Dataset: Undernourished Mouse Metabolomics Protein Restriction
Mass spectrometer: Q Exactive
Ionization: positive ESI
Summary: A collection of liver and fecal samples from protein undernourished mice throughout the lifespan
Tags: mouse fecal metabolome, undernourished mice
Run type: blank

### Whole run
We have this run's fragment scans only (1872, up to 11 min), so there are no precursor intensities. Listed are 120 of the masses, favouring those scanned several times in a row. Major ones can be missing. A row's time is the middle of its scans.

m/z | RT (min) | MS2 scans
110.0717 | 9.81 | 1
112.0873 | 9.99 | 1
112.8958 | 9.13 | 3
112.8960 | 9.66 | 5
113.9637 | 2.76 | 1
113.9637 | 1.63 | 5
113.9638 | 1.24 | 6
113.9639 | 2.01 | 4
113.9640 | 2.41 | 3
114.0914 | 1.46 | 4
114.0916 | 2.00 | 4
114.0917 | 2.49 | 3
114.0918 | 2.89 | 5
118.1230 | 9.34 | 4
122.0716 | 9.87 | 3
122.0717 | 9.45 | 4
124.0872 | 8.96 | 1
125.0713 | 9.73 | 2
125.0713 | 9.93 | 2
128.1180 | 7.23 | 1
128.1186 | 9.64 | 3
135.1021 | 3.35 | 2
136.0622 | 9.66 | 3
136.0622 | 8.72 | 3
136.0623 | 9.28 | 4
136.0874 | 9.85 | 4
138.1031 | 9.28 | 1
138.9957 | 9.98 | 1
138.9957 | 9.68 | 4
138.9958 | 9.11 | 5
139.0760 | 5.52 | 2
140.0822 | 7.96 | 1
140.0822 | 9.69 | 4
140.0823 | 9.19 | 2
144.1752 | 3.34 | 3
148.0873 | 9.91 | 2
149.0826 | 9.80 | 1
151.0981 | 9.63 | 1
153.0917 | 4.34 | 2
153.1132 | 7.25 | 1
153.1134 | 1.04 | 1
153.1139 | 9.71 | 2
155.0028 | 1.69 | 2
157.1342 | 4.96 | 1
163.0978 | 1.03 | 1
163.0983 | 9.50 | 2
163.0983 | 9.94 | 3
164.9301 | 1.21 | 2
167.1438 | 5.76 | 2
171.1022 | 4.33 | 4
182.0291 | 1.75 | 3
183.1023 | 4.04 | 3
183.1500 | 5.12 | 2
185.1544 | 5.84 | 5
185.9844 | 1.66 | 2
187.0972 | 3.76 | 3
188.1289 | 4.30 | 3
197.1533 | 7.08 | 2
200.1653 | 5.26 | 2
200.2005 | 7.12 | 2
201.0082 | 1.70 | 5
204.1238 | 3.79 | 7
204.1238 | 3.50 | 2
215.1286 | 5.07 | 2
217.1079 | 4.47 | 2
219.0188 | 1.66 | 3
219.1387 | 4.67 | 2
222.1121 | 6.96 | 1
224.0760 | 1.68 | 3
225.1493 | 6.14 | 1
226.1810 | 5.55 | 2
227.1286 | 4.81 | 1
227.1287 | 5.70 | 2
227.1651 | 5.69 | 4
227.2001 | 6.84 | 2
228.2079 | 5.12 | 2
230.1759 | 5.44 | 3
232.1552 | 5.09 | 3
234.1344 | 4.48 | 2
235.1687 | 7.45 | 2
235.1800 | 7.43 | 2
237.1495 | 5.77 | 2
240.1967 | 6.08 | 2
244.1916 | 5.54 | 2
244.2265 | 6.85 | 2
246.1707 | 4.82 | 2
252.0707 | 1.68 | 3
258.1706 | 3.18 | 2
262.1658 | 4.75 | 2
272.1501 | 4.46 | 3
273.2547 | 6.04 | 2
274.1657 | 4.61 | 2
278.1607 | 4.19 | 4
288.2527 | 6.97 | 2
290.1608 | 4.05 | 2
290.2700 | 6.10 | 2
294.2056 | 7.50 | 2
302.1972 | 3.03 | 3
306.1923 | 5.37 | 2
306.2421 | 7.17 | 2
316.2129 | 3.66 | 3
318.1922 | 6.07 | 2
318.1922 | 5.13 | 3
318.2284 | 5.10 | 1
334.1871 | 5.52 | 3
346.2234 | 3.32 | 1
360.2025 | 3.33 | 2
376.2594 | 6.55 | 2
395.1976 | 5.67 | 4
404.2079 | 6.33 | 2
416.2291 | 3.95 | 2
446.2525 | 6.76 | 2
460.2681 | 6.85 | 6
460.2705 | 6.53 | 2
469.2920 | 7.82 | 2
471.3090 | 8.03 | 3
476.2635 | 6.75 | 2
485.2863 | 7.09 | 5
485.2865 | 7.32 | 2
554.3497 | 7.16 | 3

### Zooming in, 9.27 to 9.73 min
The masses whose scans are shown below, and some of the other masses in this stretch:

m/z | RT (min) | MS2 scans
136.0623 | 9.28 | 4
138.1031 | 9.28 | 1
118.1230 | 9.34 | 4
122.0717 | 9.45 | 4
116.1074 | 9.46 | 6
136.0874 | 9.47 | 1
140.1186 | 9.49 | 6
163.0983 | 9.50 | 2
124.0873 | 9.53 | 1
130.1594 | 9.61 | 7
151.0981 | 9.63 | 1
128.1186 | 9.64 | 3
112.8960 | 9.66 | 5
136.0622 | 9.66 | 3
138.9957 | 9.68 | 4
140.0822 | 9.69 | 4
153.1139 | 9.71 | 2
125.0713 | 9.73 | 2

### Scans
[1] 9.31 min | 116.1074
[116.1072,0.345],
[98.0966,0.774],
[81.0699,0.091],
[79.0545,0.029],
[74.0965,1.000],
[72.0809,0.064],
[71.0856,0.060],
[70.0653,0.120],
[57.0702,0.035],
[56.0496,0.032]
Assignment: Ion formula C6H14NO+; adduct and structure open.
Annotated peaks:
- 70.0653 C4H8N+ (C2H6O lost)
- 71.0856 C5H11+ (CH3NO lost)
- 72.0809 C4H10N+ (C2H4O lost)
- 74.0965 C4H12N+ (C2H2O lost)
- 81.0699 C6H9+ (H2O + NH3 lost)
- 98.0966 C6H12N+ (H2O lost)
- 116.1072 C6H14NO+ precursor

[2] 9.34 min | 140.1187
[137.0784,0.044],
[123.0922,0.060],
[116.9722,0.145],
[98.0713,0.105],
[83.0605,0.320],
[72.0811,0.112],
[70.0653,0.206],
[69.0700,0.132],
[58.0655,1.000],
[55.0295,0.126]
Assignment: C7H14N3+; most likely C7H13N3 as [M+H]+. No structure assigned.
Structure candidates for C7H13N3 [M+H]+, most likely first:
- Triazabicyclodecene, C1CN=C2NCCCN2C1 (0.23)
- none of these (0.77)
Annotated peaks:
- 55.0295 C2H3N2+ (C5H11N lost)
- 58.0655 C3H8N+ (C4H6N2 lost)
- 69.0700 C5H9+ (C2H5N3 lost)
- 70.0653 C4H8N+ (C3H6N2 lost)
- 72.0811 C4H10N+ (C3H4N2 lost)
- 83.0605 C4H7N2+ (C3H7N lost)
- 98.0713 C4H8N3+ (C3H6 lost)
- 123.0922 C7H11N2+ (NH3 lost)

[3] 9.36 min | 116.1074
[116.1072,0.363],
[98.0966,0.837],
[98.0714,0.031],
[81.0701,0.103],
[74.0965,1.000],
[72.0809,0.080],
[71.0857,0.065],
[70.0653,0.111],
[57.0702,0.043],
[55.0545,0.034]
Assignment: Ion formula C6H14NO+; adduct and structure open.
Annotated peaks:
- 57.0702 C4H9+ (C2H5NO lost)
- 70.0653 C4H8N+ (C2H6O lost)
- 71.0857 C5H11+ (CH3NO lost)
- 72.0809 C4H10N+ (C2H4O lost)
- 74.0965 C4H12N+ (C2H2O lost)
- 81.0701 C6H9+ (H2O + NH3 lost)
- 98.0966 C6H12N+ (H2O lost)
- 116.1072 C6H14NO+ precursor

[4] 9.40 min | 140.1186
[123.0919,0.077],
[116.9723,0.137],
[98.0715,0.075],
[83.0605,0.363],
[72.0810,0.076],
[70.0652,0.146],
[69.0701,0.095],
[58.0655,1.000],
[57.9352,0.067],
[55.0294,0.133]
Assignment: C7H14N3+; most likely C7H13N3 as [M+H]+. No structure assigned.
Structure candidates for C7H13N3 [M+H]+, most likely first:
- Triazabicyclodecene, C1CN=C2NCCCN2C1 (0.23)
- none of these (0.77)
Annotated peaks:
- 55.0294 C2H3N2+ (C5H11N lost)
- 58.0655 C3H8N+ (C4H6N2 lost)
- 69.0701 C5H9+ (C2H5N3 lost)
- 70.0652 C4H8N+ (C3H6N2 lost)
- 72.0810 C4H10N+ (C3H4N2 lost)
- 83.0605 C4H7N2+ (C3H7N lost)
- 98.0715 C4H8N3+ (C3H6 lost)
- 123.0919 C7H11N2+ (NH3 lost)

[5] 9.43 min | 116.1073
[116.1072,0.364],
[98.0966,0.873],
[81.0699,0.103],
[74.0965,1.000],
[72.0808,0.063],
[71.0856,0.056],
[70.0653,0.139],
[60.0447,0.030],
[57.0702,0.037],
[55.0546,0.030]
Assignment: Ion formula C6H14NO+; adduct and structure open.
Annotated peaks:
- 70.0653 C4H8N+ (C2H6O lost)
- 71.0856 C5H11+ (CH3NO lost)
- 72.0808 C4H10N+ (C2H4O lost)
- 74.0965 C4H12N+ (C2H2O lost)
- 81.0699 C6H9+ (H2O + NH3 lost)
- 98.0966 C6H12N+ (H2O lost)
- 116.1072 C6H14NO+ precursor

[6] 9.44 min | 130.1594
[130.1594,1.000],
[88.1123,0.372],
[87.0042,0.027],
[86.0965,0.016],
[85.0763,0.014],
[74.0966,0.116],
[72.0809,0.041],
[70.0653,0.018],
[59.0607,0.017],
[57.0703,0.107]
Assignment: Ion formula C8H20N+; adduct and structure open. Likely class: Organonitrogen compounds.
Annotated peaks:
- 57.0703 C4H9+ (C4H11N lost)
- 72.0809 C4H10N+ (C4H10 lost)
- 74.0966 C4H12N+ (C4H8 lost)
- 86.0965 C5H12N+ (C3H8 lost)
- 88.1123 C5H14N+ (C3H6 lost)
- 130.1594 C8H20N+ precursor

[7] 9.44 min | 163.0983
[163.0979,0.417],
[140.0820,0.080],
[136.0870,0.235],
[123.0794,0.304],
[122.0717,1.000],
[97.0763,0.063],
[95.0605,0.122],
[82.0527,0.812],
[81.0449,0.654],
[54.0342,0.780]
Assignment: Ion formula C8H11N4+; adduct and structure open.
Annotated peaks:
- 54.0342 C3H4N+ (C5H7N3 lost)
- 81.0449 C4H5N2+ (C4H6N2 lost)
- 95.0605 C5H7N2+ (C3H4N2 lost)
- 97.0763 C5H9N2+ (C3H2N2 lost)
- 122.0717 C6H8N3+ (C2H3N lost)
- 136.0870 C7H10N3+ (HCN lost)
- 163.0979 C8H11N4+ precursor

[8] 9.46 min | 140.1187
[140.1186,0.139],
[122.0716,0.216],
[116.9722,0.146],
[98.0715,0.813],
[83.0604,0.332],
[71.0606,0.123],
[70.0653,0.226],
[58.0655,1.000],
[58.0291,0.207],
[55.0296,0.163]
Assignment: C7H14N3+; most likely C7H13N3 as [M+H]+. No structure assigned.
Structure candidates for C7H13N3 [M+H]+, most likely first:
- Triazabicyclodecene, C1CN=C2NCCCN2C1 (0.23)
- none of these (0.77)
Annotated peaks:
- 55.0296 C2H3N2+ (C5H11N lost)
- 58.0655 C3H8N+ (C4H6N2 lost)
- 70.0653 C4H8N+ (C3H6N2 lost)
- 71.0606 C3H7N2+ (C4H7N lost)
- 83.0604 C4H7N2+ (C3H7N lost)
- 98.0715 C4H8N3+ (C3H6 lost)
- 140.1186 C7H14N3+ precursor

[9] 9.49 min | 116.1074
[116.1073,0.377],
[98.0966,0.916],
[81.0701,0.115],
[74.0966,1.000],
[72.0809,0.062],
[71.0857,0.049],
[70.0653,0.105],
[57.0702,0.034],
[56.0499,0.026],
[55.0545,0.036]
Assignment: Ion formula C6H14NO+; adduct and structure open.
Annotated peaks:
- 70.0653 C4H8N+ (C2H6O lost)
- 71.0857 C5H11+ (CH3NO lost)
- 72.0809 C4H10N+ (C2H4O lost)
- 74.0966 C4H12N+ (C2H2O lost)
- 81.0701 C6H9+ (H2O + NH3 lost)
- 98.0966 C6H12N+ (H2O lost)
- 116.1073 C6H14NO+ precursor

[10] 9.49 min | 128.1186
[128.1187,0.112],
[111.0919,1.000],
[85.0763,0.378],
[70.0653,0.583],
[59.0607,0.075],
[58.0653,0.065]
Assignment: C6H14N3+; most likely C6H13N3 as [M+H]+. No structure assigned.
Structure candidates for C6H13N3 [M+H]+, most likely first:
- 2-(2-methyl-4,5-dihydroimidazol-1-yl)ethanamine, CC1=NCCN1CCN (0.23)
- (2-methyl-1,4,5,6-tetrahydropyrimidin-6-yl)methanamine, CC1=NCCC(CN)N1 (0.06)
- 2,6-dimethyl-1,4,5,6-tetrahydropyrimidin-4-amine, CC1=NC(N)CC(C)N1 (0.04)
- none of these (0.67)
Annotated peaks:
- 58.0653 C3H8N+ (C3H6N2 lost)
- 59.0607 C2H7N2+ (C4H7N lost)
- 70.0653 C4H8N+ (C2H6N2 lost)
- 85.0763 C4H9N2+ (C2H5N lost)
- 111.0919 C6H11N2+ (NH3 lost)
- 128.1187 C6H14N3+ precursor

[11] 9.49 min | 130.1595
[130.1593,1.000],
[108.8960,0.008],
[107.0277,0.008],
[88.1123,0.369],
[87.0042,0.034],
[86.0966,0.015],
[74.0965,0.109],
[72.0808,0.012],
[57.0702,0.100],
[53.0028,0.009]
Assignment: Ion formula C8H20N+; adduct and structure open. Likely class: Organonitrogen compounds.
Annotated peaks:
- 57.0702 C4H9+ (C4H11N lost)
- 74.0965 C4H12N+ (C4H8 lost)
- 86.0966 C5H12N+ (C3H8 lost)
- 88.1123 C5H14N+ (C3H6 lost)
- 130.1593 C8H20N+ precursor

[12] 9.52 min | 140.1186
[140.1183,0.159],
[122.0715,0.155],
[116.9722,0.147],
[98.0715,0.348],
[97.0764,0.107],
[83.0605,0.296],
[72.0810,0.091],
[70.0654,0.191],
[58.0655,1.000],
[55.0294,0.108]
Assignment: C7H14N3+; most likely C7H13N3 as [M+H]+. No structure assigned.
Structure candidates for C7H13N3 [M+H]+, most likely first:
- Triazabicyclodecene, C1CN=C2NCCCN2C1 (0.23)
- none of these (0.77)
Annotated peaks:
- 55.0294 C2H3N2+ (C5H11N lost)
- 58.0655 C3H8N+ (C4H6N2 lost)
- 70.0654 C4H8N+ (C3H6N2 lost)
- 72.0810 C4H10N+ (C3H4N2 lost)
- 83.0605 C4H7N2+ (C3H7N lost)
- 97.0764 C5H9N2+ (C2H5N lost)
- 98.0715 C4H8N3+ (C3H6 lost)
- 140.1183 C7H14N3+ precursor

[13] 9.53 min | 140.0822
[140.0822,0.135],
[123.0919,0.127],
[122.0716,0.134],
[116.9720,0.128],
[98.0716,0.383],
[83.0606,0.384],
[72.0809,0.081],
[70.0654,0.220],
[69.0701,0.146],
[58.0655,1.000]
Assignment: Ion formula C6H10N3O+; adduct and structure open.
Annotated peaks:
- 58.0655 C3H8N+ (C3H2N2O lost)
- 69.0701 C5H9+ (CHN3O lost)
- 70.0654 C4H8N+ (C2H2N2O lost)
- 72.0809 C4H10N+ (C2N2O lost)
- 83.0606 C4H7N2+ (C2H3NO lost)
- 98.0716 C4H8N3+ (C2H2O lost)
- 122.0716 C6H8N3+ (H2O lost)
- 140.0822 C6H10N3O+ precursor

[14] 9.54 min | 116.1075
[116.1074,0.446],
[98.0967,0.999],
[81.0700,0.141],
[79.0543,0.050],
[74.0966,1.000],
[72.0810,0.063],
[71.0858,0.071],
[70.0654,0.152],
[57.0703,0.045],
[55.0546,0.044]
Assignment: Ion formula C6H14NO+; adduct and structure open.
Annotated peaks:
- 55.0546 C4H7+ (C2H7NO lost)
- 57.0703 C4H9+ (C2H5NO lost)
- 70.0654 C4H8N+ (C2H6O lost)
- 71.0858 C5H11+ (CH3NO lost)
- 72.0810 C4H10N+ (C2H4O lost)
- 74.0966 C4H12N+ (C2H2O lost)
- 81.0700 C6H9+ (H2O + NH3 lost)
- 98.0967 C6H12N+ (H2O lost)
- 116.1074 C6H14NO+ precursor

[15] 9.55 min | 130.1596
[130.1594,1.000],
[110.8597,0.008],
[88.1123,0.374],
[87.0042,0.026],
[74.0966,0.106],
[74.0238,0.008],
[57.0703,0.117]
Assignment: Ion formula C8H20N+; adduct and structure open. Likely class: Organonitrogen compounds.
Annotated peaks:
- 57.0703 C4H9+ (C4H11N lost)
- 74.0966 C4H12N+ (C4H8 lost)
- 88.1123 C5H14N+ (C3H6 lost)
- 130.1594 C8H20N+ precursor

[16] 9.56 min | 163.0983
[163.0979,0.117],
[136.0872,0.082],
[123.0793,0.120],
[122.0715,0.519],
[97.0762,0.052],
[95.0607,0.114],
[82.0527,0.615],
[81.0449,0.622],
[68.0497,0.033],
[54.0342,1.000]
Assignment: Ion formula C8H11N4+; adduct and structure open.
Annotated peaks:
- 54.0342 C3H4N+ (C5H7N3 lost)
- 81.0449 C4H5N2+ (C4H6N2 lost)
- 95.0607 C5H7N2+ (C3H4N2 lost)
- 97.0762 C5H9N2+ (C3H2N2 lost)
- 122.0715 C6H8N3+ (C2H3N lost)
- 136.0872 C7H10N3+ (HCN lost)
- 163.0979 C8H11N4+ precursor

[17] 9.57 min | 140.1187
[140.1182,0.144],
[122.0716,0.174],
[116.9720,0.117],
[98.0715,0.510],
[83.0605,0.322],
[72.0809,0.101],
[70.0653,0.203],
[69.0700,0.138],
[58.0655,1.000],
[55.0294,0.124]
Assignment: C7H14N3+; most likely C7H13N3 as [M+H]+. No structure assigned.
Structure candidates for C7H13N3 [M+H]+, most likely first:
- Triazabicyclodecene, C1CN=C2NCCCN2C1 (0.23)
- none of these (0.77)
Annotated peaks:
- 55.0294 C2H3N2+ (C5H11N lost)
- 58.0655 C3H8N+ (C4H6N2 lost)
- 69.0700 C5H9+ (C2H5N3 lost)
- 70.0653 C4H8N+ (C3H6N2 lost)
- 72.0809 C4H10N+ (C3H4N2 lost)
- 83.0605 C4H7N2+ (C3H7N lost)
- 98.0715 C4H8N3+ (C3H6 lost)
- 140.1182 C7H14N3+ precursor

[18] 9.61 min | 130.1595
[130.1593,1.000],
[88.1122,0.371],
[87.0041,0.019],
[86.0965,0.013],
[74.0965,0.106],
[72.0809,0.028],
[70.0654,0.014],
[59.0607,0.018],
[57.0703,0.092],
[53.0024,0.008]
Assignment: Ion formula C8H20N+; adduct and structure open. Likely class: Organonitrogen compounds.
Annotated peaks:
- 57.0703 C4H9+ (C4H11N lost)
- 72.0809 C4H10N+ (C4H10 lost)
- 74.0965 C4H12N+ (C4H8 lost)
- 88.1122 C5H14N+ (C3H6 lost)
- 130.1593 C8H20N+ precursor

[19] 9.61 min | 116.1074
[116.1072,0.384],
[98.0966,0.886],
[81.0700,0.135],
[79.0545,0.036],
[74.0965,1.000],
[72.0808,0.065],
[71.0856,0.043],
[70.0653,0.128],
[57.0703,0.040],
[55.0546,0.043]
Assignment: Ion formula C6H14NO+; adduct and structure open.
Annotated peaks:
- 55.0546 C4H7+ (C2H7NO lost)
- 70.0653 C4H8N+ (C2H6O lost)
- 71.0856 C5H11+ (CH3NO lost)
- 72.0808 C4H10N+ (C2H4O lost)
- 74.0965 C4H12N+ (C2H2O lost)
- 81.0700 C6H9+ (H2O + NH3 lost)
- 98.0966 C6H12N+ (H2O lost)
- 116.1072 C6H14NO+ precursor

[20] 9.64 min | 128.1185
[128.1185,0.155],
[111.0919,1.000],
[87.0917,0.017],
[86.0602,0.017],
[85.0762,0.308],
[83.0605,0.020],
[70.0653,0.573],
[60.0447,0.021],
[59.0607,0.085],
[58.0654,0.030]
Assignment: C6H14N3+; most likely C6H13N3 as [M+H]+. No structure assigned.
Structure candidates for C6H13N3 [M+H]+, most likely first:
- 2-(2-methyl-4,5-dihydroimidazol-1-yl)ethanamine, CC1=NCCN1CCN (0.23)
- (2-methyl-1,4,5,6-tetrahydropyrimidin-6-yl)methanamine, CC1=NCCC(CN)N1 (0.06)
- 2,6-dimethyl-1,4,5,6-tetrahydropyrimidin-4-amine, CC1=NC(N)CC(C)N1 (0.04)
- none of these (0.67)
Annotated peaks:
- 59.0607 C2H7N2+ (C4H7N lost)
- 70.0653 C4H8N+ (C2H6N2 lost)
- 85.0762 C4H9N2+ (C2H5N lost)
- 111.0919 C6H11N2+ (NH3 lost)
- 128.1185 C6H14N3+ precursor

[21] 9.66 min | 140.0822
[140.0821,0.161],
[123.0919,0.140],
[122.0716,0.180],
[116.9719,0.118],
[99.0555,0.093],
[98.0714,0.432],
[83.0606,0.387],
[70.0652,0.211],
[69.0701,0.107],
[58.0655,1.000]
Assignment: Ion formula C6H10N3O+; adduct and structure open.
Annotated peaks:
- 58.0655 C3H8N+ (C3H2N2O lost)
- 69.0701 C5H9+ (CHN3O lost)
- 70.0652 C4H8N+ (C2H2N2O lost)
- 83.0606 C4H7N2+ (C2H3NO lost)
- 98.0714 C4H8N3+ (C2H2O lost)
- 99.0555 C4H7N2O+ (C2H3N lost)
- 122.0716 C6H8N3+ (H2O lost)
- 140.0821 C6H10N3O+ precursor

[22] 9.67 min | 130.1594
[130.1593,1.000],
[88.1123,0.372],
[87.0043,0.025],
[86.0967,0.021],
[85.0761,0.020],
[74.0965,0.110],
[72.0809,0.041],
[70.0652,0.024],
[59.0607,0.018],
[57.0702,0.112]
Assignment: Ion formula C8H20N+; adduct and structure open. Likely class: Organonitrogen compounds. May be an in-source fragment.
Annotated peaks:
- 57.0702 C4H9+ (C4H11N lost)
- 72.0809 C4H10N+ (C4H10 lost)
- 74.0965 C4H12N+ (C4H8 lost)
- 86.0967 C5H12N+ (C3H8 lost)
- 88.1123 C5H14N+ (C3H6 lost)
- 130.1593 C8H20N+ precursor

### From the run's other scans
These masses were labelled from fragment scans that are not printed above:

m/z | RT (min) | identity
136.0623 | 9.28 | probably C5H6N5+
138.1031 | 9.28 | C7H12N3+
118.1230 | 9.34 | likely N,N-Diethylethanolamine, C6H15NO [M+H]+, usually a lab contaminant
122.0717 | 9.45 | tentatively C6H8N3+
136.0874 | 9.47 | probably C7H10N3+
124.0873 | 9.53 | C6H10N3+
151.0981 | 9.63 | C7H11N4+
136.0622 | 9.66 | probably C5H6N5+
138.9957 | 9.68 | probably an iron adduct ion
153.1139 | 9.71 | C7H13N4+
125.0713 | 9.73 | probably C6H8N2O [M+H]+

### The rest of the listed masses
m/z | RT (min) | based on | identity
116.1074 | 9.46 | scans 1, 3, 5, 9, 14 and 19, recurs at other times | C6H14NO+ (perhaps background, or a peak's tail)
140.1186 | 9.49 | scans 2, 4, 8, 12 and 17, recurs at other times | probably C7H13N3 [M+H]+ (perhaps background, or a peak's tail)
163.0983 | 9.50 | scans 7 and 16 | C8H11N4+
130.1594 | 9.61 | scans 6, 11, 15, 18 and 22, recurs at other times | C8H20N+ (perhaps background, or a peak's tail)
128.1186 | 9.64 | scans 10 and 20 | probably C6H13N3 [M+H]+
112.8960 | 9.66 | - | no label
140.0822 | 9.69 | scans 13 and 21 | C6H10N3O+